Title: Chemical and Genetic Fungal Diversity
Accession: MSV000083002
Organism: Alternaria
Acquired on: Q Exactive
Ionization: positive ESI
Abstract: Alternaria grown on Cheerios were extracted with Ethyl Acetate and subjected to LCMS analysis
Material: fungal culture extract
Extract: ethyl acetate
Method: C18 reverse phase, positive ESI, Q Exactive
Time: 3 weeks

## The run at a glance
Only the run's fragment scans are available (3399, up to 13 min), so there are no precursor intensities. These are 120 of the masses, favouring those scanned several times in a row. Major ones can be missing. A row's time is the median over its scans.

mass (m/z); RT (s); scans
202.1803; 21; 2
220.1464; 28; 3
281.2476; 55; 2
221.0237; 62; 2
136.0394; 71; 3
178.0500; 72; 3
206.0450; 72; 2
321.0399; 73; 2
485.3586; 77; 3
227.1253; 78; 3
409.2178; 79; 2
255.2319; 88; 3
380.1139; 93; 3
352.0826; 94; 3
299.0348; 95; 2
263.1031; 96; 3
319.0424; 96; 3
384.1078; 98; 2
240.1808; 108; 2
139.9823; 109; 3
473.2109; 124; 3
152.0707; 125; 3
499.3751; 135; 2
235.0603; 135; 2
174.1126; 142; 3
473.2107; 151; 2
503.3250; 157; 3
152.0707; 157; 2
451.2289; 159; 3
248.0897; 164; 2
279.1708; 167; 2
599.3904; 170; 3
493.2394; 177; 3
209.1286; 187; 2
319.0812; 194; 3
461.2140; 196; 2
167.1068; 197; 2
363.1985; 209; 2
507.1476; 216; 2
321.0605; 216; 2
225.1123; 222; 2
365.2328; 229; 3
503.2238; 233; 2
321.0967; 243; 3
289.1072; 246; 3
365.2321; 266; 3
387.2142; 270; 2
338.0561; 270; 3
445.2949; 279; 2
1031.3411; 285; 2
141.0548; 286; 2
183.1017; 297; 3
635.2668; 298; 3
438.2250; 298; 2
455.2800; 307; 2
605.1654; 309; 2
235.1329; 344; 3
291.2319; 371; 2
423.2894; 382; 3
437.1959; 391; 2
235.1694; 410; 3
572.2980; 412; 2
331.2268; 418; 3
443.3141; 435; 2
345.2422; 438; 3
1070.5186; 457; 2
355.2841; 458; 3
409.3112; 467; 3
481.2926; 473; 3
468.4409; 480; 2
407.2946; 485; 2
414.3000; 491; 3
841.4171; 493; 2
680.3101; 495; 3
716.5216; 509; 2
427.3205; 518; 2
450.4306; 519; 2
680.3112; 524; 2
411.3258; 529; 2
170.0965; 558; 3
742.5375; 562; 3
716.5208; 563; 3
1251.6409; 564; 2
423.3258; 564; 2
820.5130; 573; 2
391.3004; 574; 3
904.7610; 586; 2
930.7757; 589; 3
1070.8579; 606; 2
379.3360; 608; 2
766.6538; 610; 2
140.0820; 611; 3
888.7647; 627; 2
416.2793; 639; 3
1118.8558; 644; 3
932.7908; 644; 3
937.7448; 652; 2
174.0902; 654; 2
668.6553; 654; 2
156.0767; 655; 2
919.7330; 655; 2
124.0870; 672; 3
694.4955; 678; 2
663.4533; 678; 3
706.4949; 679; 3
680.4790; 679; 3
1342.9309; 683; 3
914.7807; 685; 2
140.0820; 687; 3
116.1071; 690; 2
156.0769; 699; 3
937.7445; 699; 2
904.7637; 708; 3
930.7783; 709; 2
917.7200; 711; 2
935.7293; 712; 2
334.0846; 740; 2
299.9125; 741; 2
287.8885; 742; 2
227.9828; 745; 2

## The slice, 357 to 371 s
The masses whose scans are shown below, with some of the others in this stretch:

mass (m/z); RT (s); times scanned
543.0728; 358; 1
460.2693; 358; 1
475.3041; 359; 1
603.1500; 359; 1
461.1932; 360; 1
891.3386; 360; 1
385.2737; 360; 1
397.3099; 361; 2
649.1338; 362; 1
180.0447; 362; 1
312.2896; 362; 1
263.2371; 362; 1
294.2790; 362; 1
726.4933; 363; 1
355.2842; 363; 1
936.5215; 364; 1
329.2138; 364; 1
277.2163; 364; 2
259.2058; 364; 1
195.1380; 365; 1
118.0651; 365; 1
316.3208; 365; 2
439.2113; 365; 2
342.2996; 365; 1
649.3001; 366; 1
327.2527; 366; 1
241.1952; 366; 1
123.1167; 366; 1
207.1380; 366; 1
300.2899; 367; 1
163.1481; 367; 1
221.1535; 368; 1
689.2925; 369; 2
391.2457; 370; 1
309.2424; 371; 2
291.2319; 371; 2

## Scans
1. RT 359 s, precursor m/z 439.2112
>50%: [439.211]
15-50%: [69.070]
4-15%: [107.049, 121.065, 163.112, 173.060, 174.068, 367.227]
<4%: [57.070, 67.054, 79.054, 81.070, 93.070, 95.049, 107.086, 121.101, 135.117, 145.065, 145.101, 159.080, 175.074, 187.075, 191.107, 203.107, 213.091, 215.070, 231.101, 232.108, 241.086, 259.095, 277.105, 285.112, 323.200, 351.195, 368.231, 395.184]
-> Composition C26H31O6+; not identified further.
Fragment ions: 439.211 C26H31O6+ (precursor) | 367.227 C24H31O3+ loss of C2O3 | 351.195 C23H27O3+ loss of C3H4O3 | 323.200 C22H27O2+ loss of C4H4O4 | 285.112 C17H17O4+ loss of C9H14O2 | 241.086 C15H13O3+ loss of C11H18O3 | 231.101 C14H15O3+ | 215.070 C13H11O3+ | 213.091 C14H13O2+ | 203.107 C13H15O2+ | 191.107 C12H15O2+ | 187.075 C12H11O2+ | 174.068 C11H10O2+• | 173.060 C11H9O2+ | 163.112 C11H15O+ | 159.080 C11H11O+ | 145.101 C11H13+ | 145.065 C10H9O+ | 135.117 C10H15+ | 121.101 C9H13+ | 121.065 C8H9O+ | 107.086 C8H11+ | 107.049 C7H7O+ | 95.049 C6H7O+ | 93.070 C7H9+ | 81.070 C6H9+ | 79.054 C6H7+ | 69.070 C5H9+ | 67.054 C5H7+

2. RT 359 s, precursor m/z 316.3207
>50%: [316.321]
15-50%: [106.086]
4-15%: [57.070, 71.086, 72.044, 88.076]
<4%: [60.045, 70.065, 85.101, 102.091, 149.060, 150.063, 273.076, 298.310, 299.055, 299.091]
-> Composition C19H42NO2+; not identified further.
Fragment ions: 316.321 C19H42NO2+ (precursor) | 85.101 C6H13+ | 71.086 C5H11+ | 57.070 C4H9+

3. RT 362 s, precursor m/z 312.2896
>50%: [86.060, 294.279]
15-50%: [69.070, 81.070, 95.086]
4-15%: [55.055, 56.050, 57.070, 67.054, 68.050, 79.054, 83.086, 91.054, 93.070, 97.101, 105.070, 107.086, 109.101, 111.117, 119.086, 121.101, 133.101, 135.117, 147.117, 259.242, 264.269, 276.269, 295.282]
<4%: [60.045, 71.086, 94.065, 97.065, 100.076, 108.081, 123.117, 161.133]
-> Composition C19H38NO2+; not identified further.
Fragment ions: 294.279 C19H36NO+ loss of H2O | 276.269 C19H34N+ loss of 2 H2O | 264.269 C18H34N+ loss of CH4O2 | 259.242 C19H31+ loss of 2 H2O + NH3 | 147.117 C11H15+ | 135.117 C10H15+ | 133.101 C10H13+ | 121.101 C9H13+ | 119.086 C9H11+ | 111.117 C8H15+ | 109.101 C8H13+ | 107.086 C8H11+ | 105.070 C8H9+ | 97.101 C7H13+ | 95.086 C7H11+ | 93.070 C7H9+ | 91.054 C7H7+ | 86.060 C4H8NO+ | 83.086 C6H11+ | 81.070 C6H9+ | 79.054 C6H7+ | 69.070 C5H9+ | 68.050 C4H6N+ | 67.054 C5H7+ | 57.070 C4H9+ | 56.050 C3H6N+ | 55.055 C4H7+

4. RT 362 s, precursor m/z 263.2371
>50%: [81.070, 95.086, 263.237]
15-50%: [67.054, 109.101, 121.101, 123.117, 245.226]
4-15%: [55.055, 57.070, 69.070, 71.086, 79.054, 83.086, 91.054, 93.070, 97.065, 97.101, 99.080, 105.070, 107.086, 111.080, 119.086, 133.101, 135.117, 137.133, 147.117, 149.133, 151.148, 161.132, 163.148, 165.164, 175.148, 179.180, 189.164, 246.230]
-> Composition C18H31O+; not identified further.
Fragment ions: 263.237 C18H31O+ (precursor) | 245.226 C18H29+ loss of H2O | 189.164 C14H21+ loss of C4H10O | 179.180 C13H23+ loss of C5H8O | 175.148 C13H19+ loss of C5H12O | 165.164 C12H21+ loss of C6H10O | 163.148 C12H19+ loss of C6H12O | 161.132 C12H17+ loss of C6H14O | 151.148 C11H19+ loss of C7H12O | 149.133 C11H17+ loss of C7H14O | 147.117 C11H15+ loss of C7H16O | 137.133 C10H17+ loss of C8H14O | 135.117 C10H15+ loss of C8H16O | 133.101 C10H13+ loss of C8H18O | 123.117 C9H15+ loss of C9H16O | 121.101 C9H13+ loss of C9H18O | 119.086 C9H11+ loss of C9H20O | 111.080 C7H11O+ loss of C11H20 | 109.101 C8H13+ loss of C10H18O | 107.086 C8H11+ loss of C10H20O | 105.070 C8H9+ loss of C10H22O | 99.080 C6H11O+ loss of C12H20 | 97.101 C7H13+ loss of C11H18O | 97.065 C6H9O+ loss of C12H22 | 95.086 C7H11+ loss of C11H20O | 93.070 C7H9+ loss of C11H22O | 91.054 C7H7+ loss of C11H24O | 83.086 C6H11+ loss of C12H20O | 81.070 C6H9+ loss of C12H22O | 79.054 C6H7+ loss of C12H24O | 71.086 C5H11+ loss of C13H20O | 69.070 C5H9+ loss of C13H22O | 67.054 C5H7+ loss of C13H24O | 57.070 C4H9+ | 55.055 C4H7+

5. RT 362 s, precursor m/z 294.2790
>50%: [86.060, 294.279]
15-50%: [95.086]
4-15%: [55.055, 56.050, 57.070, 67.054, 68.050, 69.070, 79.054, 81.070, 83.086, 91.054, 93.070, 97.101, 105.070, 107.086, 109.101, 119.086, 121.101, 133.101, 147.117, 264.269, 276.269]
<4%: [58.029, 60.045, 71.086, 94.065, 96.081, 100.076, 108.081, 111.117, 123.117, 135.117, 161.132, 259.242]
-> Composition C19H36NO+; not identified further.
Fragment ions: 294.279 C19H36NO+ (precursor) | 276.269 C19H34N+ loss of H2O | 264.269 C18H34N+ loss of CH2O | 259.242 C19H31+ loss of H2O + NH3 | 147.117 C11H15+ | 135.117 C10H15+ loss of C9H21NO | 133.101 C10H13+ | 123.117 C9H15+ loss of C10H21NO | 121.101 C9H13+ loss of C10H23NO | 119.086 C9H11+ | 111.117 C8H15+ loss of C11H21NO | 109.101 C8H13+ loss of C11H23NO | 107.086 C8H11+ loss of C11H25NO | 105.070 C8H9+ | 100.076 C5H10NO+ loss of C14H26 | 97.101 C7H13+ loss of C12H23NO | 95.086 C7H11+ loss of C12H25NO | 94.065 C6H8N+ | 93.070 C7H9+ | 91.054 C7H7+ | 86.060 C4H8NO+ | 83.086 C6H11+ | 81.070 C6H9+ | 79.054 C6H7+ | 71.086 C5H11+ | 69.070 C5H9+ | 68.050 C4H6N+ | 67.054 C5H7+ | 57.070 C4H9+ | 56.050 C3H6N+ | 55.055 C4H7+

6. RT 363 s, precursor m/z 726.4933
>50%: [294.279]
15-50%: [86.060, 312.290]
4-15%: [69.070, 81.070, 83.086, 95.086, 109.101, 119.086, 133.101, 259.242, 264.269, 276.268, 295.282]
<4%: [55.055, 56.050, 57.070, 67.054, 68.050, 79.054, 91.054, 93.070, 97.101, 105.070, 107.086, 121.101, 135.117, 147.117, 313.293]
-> Formula candidates: C43H68NO8+, score 0.52. Assuming C43H68NO8+: fragment formulas: 312.290 C19H38NO2+, 294.279 C19H36NO+, 276.268 C19H34N+, 264.269 C18H34N+, 259.242 C19H31+, 133.101 C10H13+, 119.086 C9H11+, 109.101 C8H13+, 95.086 C7H11+, 86.060 C4H8NO+, 83.086 C6H11+, 81.070 C6H9+, 69.070 C5H9+.

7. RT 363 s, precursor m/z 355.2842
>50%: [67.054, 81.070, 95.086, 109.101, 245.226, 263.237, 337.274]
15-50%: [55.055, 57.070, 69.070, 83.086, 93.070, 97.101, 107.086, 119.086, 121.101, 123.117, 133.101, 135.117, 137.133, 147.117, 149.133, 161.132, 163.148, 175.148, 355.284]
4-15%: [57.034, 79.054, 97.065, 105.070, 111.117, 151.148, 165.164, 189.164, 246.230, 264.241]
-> Composition C21H39O4+; not identified further.
Fragment ions: 355.284 C21H39O4+ (precursor) | 337.274 C21H37O3+ loss of H2O | 263.237 C18H31O+ loss of C3H8O3 | 245.226 C18H29+ | 189.164 C14H21+ | 175.148 C13H19+ | 165.164 C12H21+ loss of C9H18O4 | 163.148 C12H19+ loss of C9H20O4 | 161.132 C12H17+ | 151.148 C11H19+ | 149.133 C11H17+ | 147.117 C11H15+ | 137.133 C10H17+ | 135.117 C10H15+ | 133.101 C10H13+ | 123.117 C9H15+ | 121.101 C9H13+ | 119.086 C9H11+ | 111.117 C8H15+ | 109.101 C8H13+ | 107.086 C8H11+ | 105.070 C8H9+ | 97.101 C7H13+ | 97.065 C6H9O+ | 95.086 C7H11+ | 93.070 C7H9+ | 83.086 C6H11+ | 81.070 C6H9+ | 79.054 C6H7+ | 69.070 C5H9+ | 67.054 C5H7+ | 57.070 C4H9+ | 57.034 C3H5O+ | 55.055 C4H7+

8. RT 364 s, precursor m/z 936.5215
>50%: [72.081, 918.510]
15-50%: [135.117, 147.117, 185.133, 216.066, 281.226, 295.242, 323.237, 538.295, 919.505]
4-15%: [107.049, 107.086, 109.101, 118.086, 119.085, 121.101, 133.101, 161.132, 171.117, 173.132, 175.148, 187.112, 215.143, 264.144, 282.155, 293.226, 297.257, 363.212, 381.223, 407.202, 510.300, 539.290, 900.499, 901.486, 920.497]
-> Losses from the precursor: H2O to 918.510, H2O + NH3 to 901.486. Fragments with one fitting formula: 173.132 C13H17+, 171.117 C13H15+, 161.132 C12H17+, 147.117 C11H15+, 135.117 C10H15+, 133.101 C10H13+, 121.101 C9H13+, 119.085 C9H11+, 118.086 C5H12NO2+, 109.101 C8H13+, 107.086 C8H11+, 107.049 C7H7O+, 72.081 C4H10N+.

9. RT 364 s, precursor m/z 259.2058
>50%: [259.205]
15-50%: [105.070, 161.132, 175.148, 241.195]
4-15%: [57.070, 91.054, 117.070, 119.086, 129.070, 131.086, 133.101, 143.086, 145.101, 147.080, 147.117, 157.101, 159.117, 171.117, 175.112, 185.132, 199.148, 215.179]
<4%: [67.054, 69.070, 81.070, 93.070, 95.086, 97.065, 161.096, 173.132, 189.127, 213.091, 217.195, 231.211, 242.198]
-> Composition C18H27O+; not identified further. Class: Fatty Acyls.
Fragment ions: 259.205 C18H27O+ (precursor) | 241.195 C18H25+ loss of H2O | 231.211 C17H27+ loss of CO | 217.195 C16H25+ loss of C2H2O | 215.179 C16H23+ loss of C2H4O | 199.148 C15H19+ loss of C3H8O | 189.127 C13H17O+ loss of C5H10 | 185.132 C14H17+ loss of C4H10O | 175.148 C13H19+ loss of C5H8O | 175.112 C12H15O+ loss of C6H12 | 173.132 C13H17+ loss of C5H10O | 171.117 C13H15+ loss of C5H12O | 161.132 C12H17+ loss of C6H10O | 161.096 C11H13O+ loss of C7H14 | 159.117 C12H15+ loss of C6H12O | 157.101 C12H13+ loss of C6H14O | 147.117 C11H15+ loss of C7H12O | 147.080 C10H11O+ loss of C8H16 | 145.101 C11H13+ loss of C7H14O | 143.086 C11H11+ loss of C7H16O | 133.101 C10H13+ loss of C8H14O | 131.086 C10H11+ loss of C8H16O | 129.070 C10H9+ loss of C8H18O | 119.086 C9H11+ loss of C9H16O | 117.070 C9H9+ loss of C9H18O | 105.070 C8H9+ loss of C10H18O | 97.065 C6H9O+ loss of C12H18 | 95.086 C7H11+ loss of C11H16O | 93.070 C7H9+ loss of C11H18O | 91.054 C7H7+ loss of C11H20O | 81.070 C6H9+ loss of C12H18O | 69.070 C5H9+ loss of C13H18O | 67.054 C5H7+ loss of C13H20O | 57.070 C4H9+

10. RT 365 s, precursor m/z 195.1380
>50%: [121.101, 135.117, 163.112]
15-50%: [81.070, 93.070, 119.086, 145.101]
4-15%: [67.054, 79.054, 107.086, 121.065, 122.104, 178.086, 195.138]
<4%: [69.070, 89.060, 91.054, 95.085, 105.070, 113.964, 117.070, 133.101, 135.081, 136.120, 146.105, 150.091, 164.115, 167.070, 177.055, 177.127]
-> Composition C12H19O2+; not identified further.
Fragment ions: 195.138 C12H19O2+ (precursor) | 163.112 C11H15O+ loss of CH4O | 145.101 C11H13+ | 135.117 C10H15+ loss of C2H4O2 | 121.101 C9H13+ loss of C3H6O2 | 121.065 C8H9O+ loss of C4H10O | 119.086 C9H11+ loss of C3H8O2 | 107.086 C8H11+ loss of C4H8O2 | 93.070 C7H9+ loss of C5H10O2 | 81.070 C6H9+ loss of C6H10O2 | 79.054 C6H7+ loss of C6H12O2 | 67.054 C5H7+ loss of C7H12O2

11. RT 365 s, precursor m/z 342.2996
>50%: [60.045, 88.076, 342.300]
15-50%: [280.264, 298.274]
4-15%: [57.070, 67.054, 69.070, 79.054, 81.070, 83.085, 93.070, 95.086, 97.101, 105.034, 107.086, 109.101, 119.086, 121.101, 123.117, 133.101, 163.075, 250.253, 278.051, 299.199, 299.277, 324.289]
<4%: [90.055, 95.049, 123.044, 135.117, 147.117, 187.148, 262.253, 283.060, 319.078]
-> Tentative composition C20H40NO3+.
Fragment ions: 342.300 C20H40NO3+ (precursor) | 324.289 C20H38NO2+ loss of H2O | 298.274 C18H36NO2+ loss of C2H4O | 280.264 C18H34NO+ loss of C2H6O2 | 250.253 C17H32N+ loss of C3H8O3 | 133.101 C10H13+ | 123.117 C9H15+ | 121.101 C9H13+ | 119.086 C9H11+ | 109.101 C8H13+ | 107.086 C8H11+ | 105.034 C7H5O+ | 97.101 C7H13+ | 95.086 C7H11+ | 93.070 C7H9+ | 88.076 C4H10NO+ | 83.085 C6H11+ | 81.070 C6H9+ | 79.054 C6H7+ | 69.070 C5H9+ | 67.054 C5H7+ | 60.045 C2H6NO+ | 57.070 C4H9+

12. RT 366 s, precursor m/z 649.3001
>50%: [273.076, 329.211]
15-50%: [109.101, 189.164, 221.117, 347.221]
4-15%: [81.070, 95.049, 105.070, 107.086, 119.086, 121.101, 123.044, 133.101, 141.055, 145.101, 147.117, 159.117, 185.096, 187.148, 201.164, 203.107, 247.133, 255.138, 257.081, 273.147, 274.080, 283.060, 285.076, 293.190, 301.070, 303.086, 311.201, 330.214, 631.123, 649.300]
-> Formula candidates: C37H45O10+, score 0.56. The first would be C37H44O10 as [M+H]+. Assuming C37H45O10+: assigned ions: 347.221 C21H31O4+, 329.211 C21H29O3+, 311.201 C21H27O2+, 303.086 C16H15O6+, 301.070 C16H13O6+, 293.190 C21H25O+, 285.076 C16H13O5+, 283.060 C16H11O5+, 273.076 C15H13O5+, 257.081 C15H13O4+, 255.138 C17H19O2+, 247.133 C15H19O3+, 221.117 C13H17O3+, 203.107 C13H15O2+, 201.164 C15H21+, 189.164 C14H21+, 187.148 C14H19+, 185.096 C13H13O+, 159.117 C12H15+, 147.117 C11H15+, 145.101 C11H13+, 141.055 C7H9O3+, 133.101 C10H13+, 123.044 C7H7O2+, 121.101 C9H13+, 119.086 C9H11+, 109.101 C8H13+, 107.086 C8H11+, 105.070 C8H9+, 95.049 C6H7O+, 81.070 C6H9+.

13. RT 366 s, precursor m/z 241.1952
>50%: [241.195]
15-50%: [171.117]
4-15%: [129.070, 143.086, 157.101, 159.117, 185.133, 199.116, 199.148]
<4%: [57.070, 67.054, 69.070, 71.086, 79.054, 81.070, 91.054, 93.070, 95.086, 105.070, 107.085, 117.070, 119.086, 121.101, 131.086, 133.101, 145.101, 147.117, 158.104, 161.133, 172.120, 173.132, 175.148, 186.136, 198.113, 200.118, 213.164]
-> Composition C18H25+; not identified further.
Fragment ions: 241.195 C18H25+ (precursor) | 213.164 C16H21+ loss of C2H4 | 199.148 C15H19+ loss of C3H6 | 185.133 C14H17+ loss of C4H8 | 175.148 C13H19+ loss of C5H6 | 173.132 C13H17+ loss of C5H8 | 171.117 C13H15+ loss of C5H10 | 161.133 C12H17+ loss of C6H8 | 159.117 C12H15+ loss of C6H10 | 157.101 C12H13+ loss of C6H12 | 147.117 C11H15+ loss of C7H10 | 145.101 C11H13+ loss of C7H12 | 143.086 C11H11+ loss of C7H14 | 133.101 C10H13+ loss of C8H12 | 131.086 C10H11+ loss of C8H14 | 129.070 C10H9+ loss of C8H16 | 121.101 C9H13+ loss of C9H12 | 119.086 C9H11+ loss of C9H14 | 117.070 C9H9+ loss of C9H16 | 105.070 C8H9+ loss of C10H16 | 95.086 C7H11+ loss of C11H14 | 93.070 C7H9+ loss of C11H16 | 91.054 C7H7+ loss of C11H18 | 81.070 C6H9+ loss of C12H16 | 79.054 C6H7+ loss of C12H18 | 71.086 C5H11+ loss of C13H14 | 69.070 C5H9+ loss of C13H16 | 67.054 C5H7+ loss of C13H18

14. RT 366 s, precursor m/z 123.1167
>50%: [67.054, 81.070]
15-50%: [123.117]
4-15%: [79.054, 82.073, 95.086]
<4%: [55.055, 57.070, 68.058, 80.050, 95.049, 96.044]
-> Composition C9H15+; not identified further.
Fragment ions: 123.117 C9H15+ (precursor) | 95.086 C7H11+ loss of C2H4 | 81.070 C6H9+ loss of C3H6 | 79.054 C6H7+ loss of C3H8 | 67.054 C5H7+ loss of C4H8

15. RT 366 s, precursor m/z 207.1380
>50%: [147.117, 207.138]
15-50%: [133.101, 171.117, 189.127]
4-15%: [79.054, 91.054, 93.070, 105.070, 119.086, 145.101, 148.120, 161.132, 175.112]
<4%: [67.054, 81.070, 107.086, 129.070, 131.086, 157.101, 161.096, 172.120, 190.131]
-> Composition C13H19O2+; not identified further.
Fragment ions: 207.138 C13H19O2+ (precursor) | 189.127 C13H17O+ loss of H2O | 175.112 C12H15O+ loss of CH4O | 171.117 C13H15+ loss of 2 H2O | 161.132 C12H17+ loss of CH2O2 | 147.117 C11H15+ loss of C2H4O2 | 145.101 C11H13+ loss of C2H6O2 | 133.101 C10H13+ loss of C3H6O2 | 119.086 C9H11+ loss of C4H8O2 | 105.070 C8H9+ loss of C5H10O2 | 93.070 C7H9+ loss of C6H10O2 | 91.054 C7H7+ loss of C6H12O2 | 79.054 C6H7+ loss of C7H12O2

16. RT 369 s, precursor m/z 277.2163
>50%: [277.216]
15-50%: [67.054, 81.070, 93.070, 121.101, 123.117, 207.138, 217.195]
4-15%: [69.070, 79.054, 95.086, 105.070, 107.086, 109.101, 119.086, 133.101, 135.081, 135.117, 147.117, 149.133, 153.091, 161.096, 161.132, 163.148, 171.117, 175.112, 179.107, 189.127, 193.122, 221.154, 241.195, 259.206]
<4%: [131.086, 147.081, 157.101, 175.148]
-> Composition C18H29O2+; not identified further. Class: Fatty Acyls. May be an in-source fragment.
Fragment ions: 277.216 C18H29O2+ (precursor) | 259.206 C18H27O+ loss of H2O | 241.195 C18H25+ loss of 2 H2O | 221.154 C14H21O2+ loss of C4H8 | 217.195 C16H25+ loss of C2H4O2 | 207.138 C13H19O2+ loss of C5H10 | 193.122 C12H17O2+ loss of C6H12 | 189.127 C13H17O+ loss of C5H12O | 179.107 C11H15O2+ loss of C7H14 | 175.148 C13H19+ loss of C5H10O2 | 175.112 C12H15O+ loss of C6H14O | 163.148 C12H19+ loss of C6H10O2 | 161.132 C12H17+ loss of C6H12O2 | 161.096 C11H13O+ loss of C7H16O | 153.091 C9H13O2+ loss of C9H16 | 149.133 C11H17+ loss of C7H12O2 | 147.117 C11H15+ loss of C7H14O2 | 147.081 C10H11O+ loss of C8H18O | 135.117 C10H15+ loss of C8H14O2 | 135.081 C9H11O+ loss of C9H18O | 133.101 C10H13+ loss of C8H16O2 | 131.086 C10H11+ loss of C8H18O2 | 123.117 C9H15+ loss of C9H14O2 | 121.101 C9H13+ loss of C9H16O2 | 119.086 C9H11+ loss of C9H18O2 | 109.101 C8H13+ loss of C10H16O2 | 107.086 C8H11+ loss of C10H18O2 | 105.070 C8H9+ loss of C10H20O2 | 95.086 C7H11+ loss of C11H18O2 | 93.070 C7H9+ loss of C11H20O2 | 81.070 C6H9+ loss of C12H20O2 | 79.054 C6H7+ loss of C12H22O2 | 69.070 C5H9+ | 67.054 C5H7+

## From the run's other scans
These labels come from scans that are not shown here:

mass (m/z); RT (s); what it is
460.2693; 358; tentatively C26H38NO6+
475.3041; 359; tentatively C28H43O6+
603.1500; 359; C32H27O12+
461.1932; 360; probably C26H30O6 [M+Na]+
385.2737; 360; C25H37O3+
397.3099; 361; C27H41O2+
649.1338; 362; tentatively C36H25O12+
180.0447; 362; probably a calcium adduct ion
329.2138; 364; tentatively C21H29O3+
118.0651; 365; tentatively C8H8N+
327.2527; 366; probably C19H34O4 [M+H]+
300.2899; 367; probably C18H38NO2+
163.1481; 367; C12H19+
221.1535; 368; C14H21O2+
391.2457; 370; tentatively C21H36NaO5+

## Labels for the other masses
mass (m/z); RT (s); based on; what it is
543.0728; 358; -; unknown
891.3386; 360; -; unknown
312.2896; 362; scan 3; C19H38NO2+
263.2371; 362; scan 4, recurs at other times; C18H31O+ (perhaps background, or a peak's tail)
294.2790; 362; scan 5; C19H36NO+
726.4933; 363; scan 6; unknown
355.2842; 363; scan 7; C21H39O4+
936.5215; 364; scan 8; unknown
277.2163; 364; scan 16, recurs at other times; C18H29O2+ (perhaps background, or a peak's tail)
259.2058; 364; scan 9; C18H27O+
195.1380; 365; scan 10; C12H19O2+
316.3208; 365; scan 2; C19H42NO2+
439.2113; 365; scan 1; C26H31O6+
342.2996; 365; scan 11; tentatively C20H40NO3+
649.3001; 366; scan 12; unknown
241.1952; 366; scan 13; C18H25+
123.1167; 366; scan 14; C9H15+
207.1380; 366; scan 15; C13H19O2+
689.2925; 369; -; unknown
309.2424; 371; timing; probably [M+H-H2O]+ of the molecule that gives 327.2527 (C19H34O4)
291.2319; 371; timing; probably [M+H-2H2O]+ of the molecule that gives 327.2527 (C19H34O4)

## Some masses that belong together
- At 366 s, 3 masses probably come from one molecule, C19H34O4: 327.2527 [M+H]+, 309.2424 [M+H-H2O]+ and 291.2319 [M+H-2H2O]+.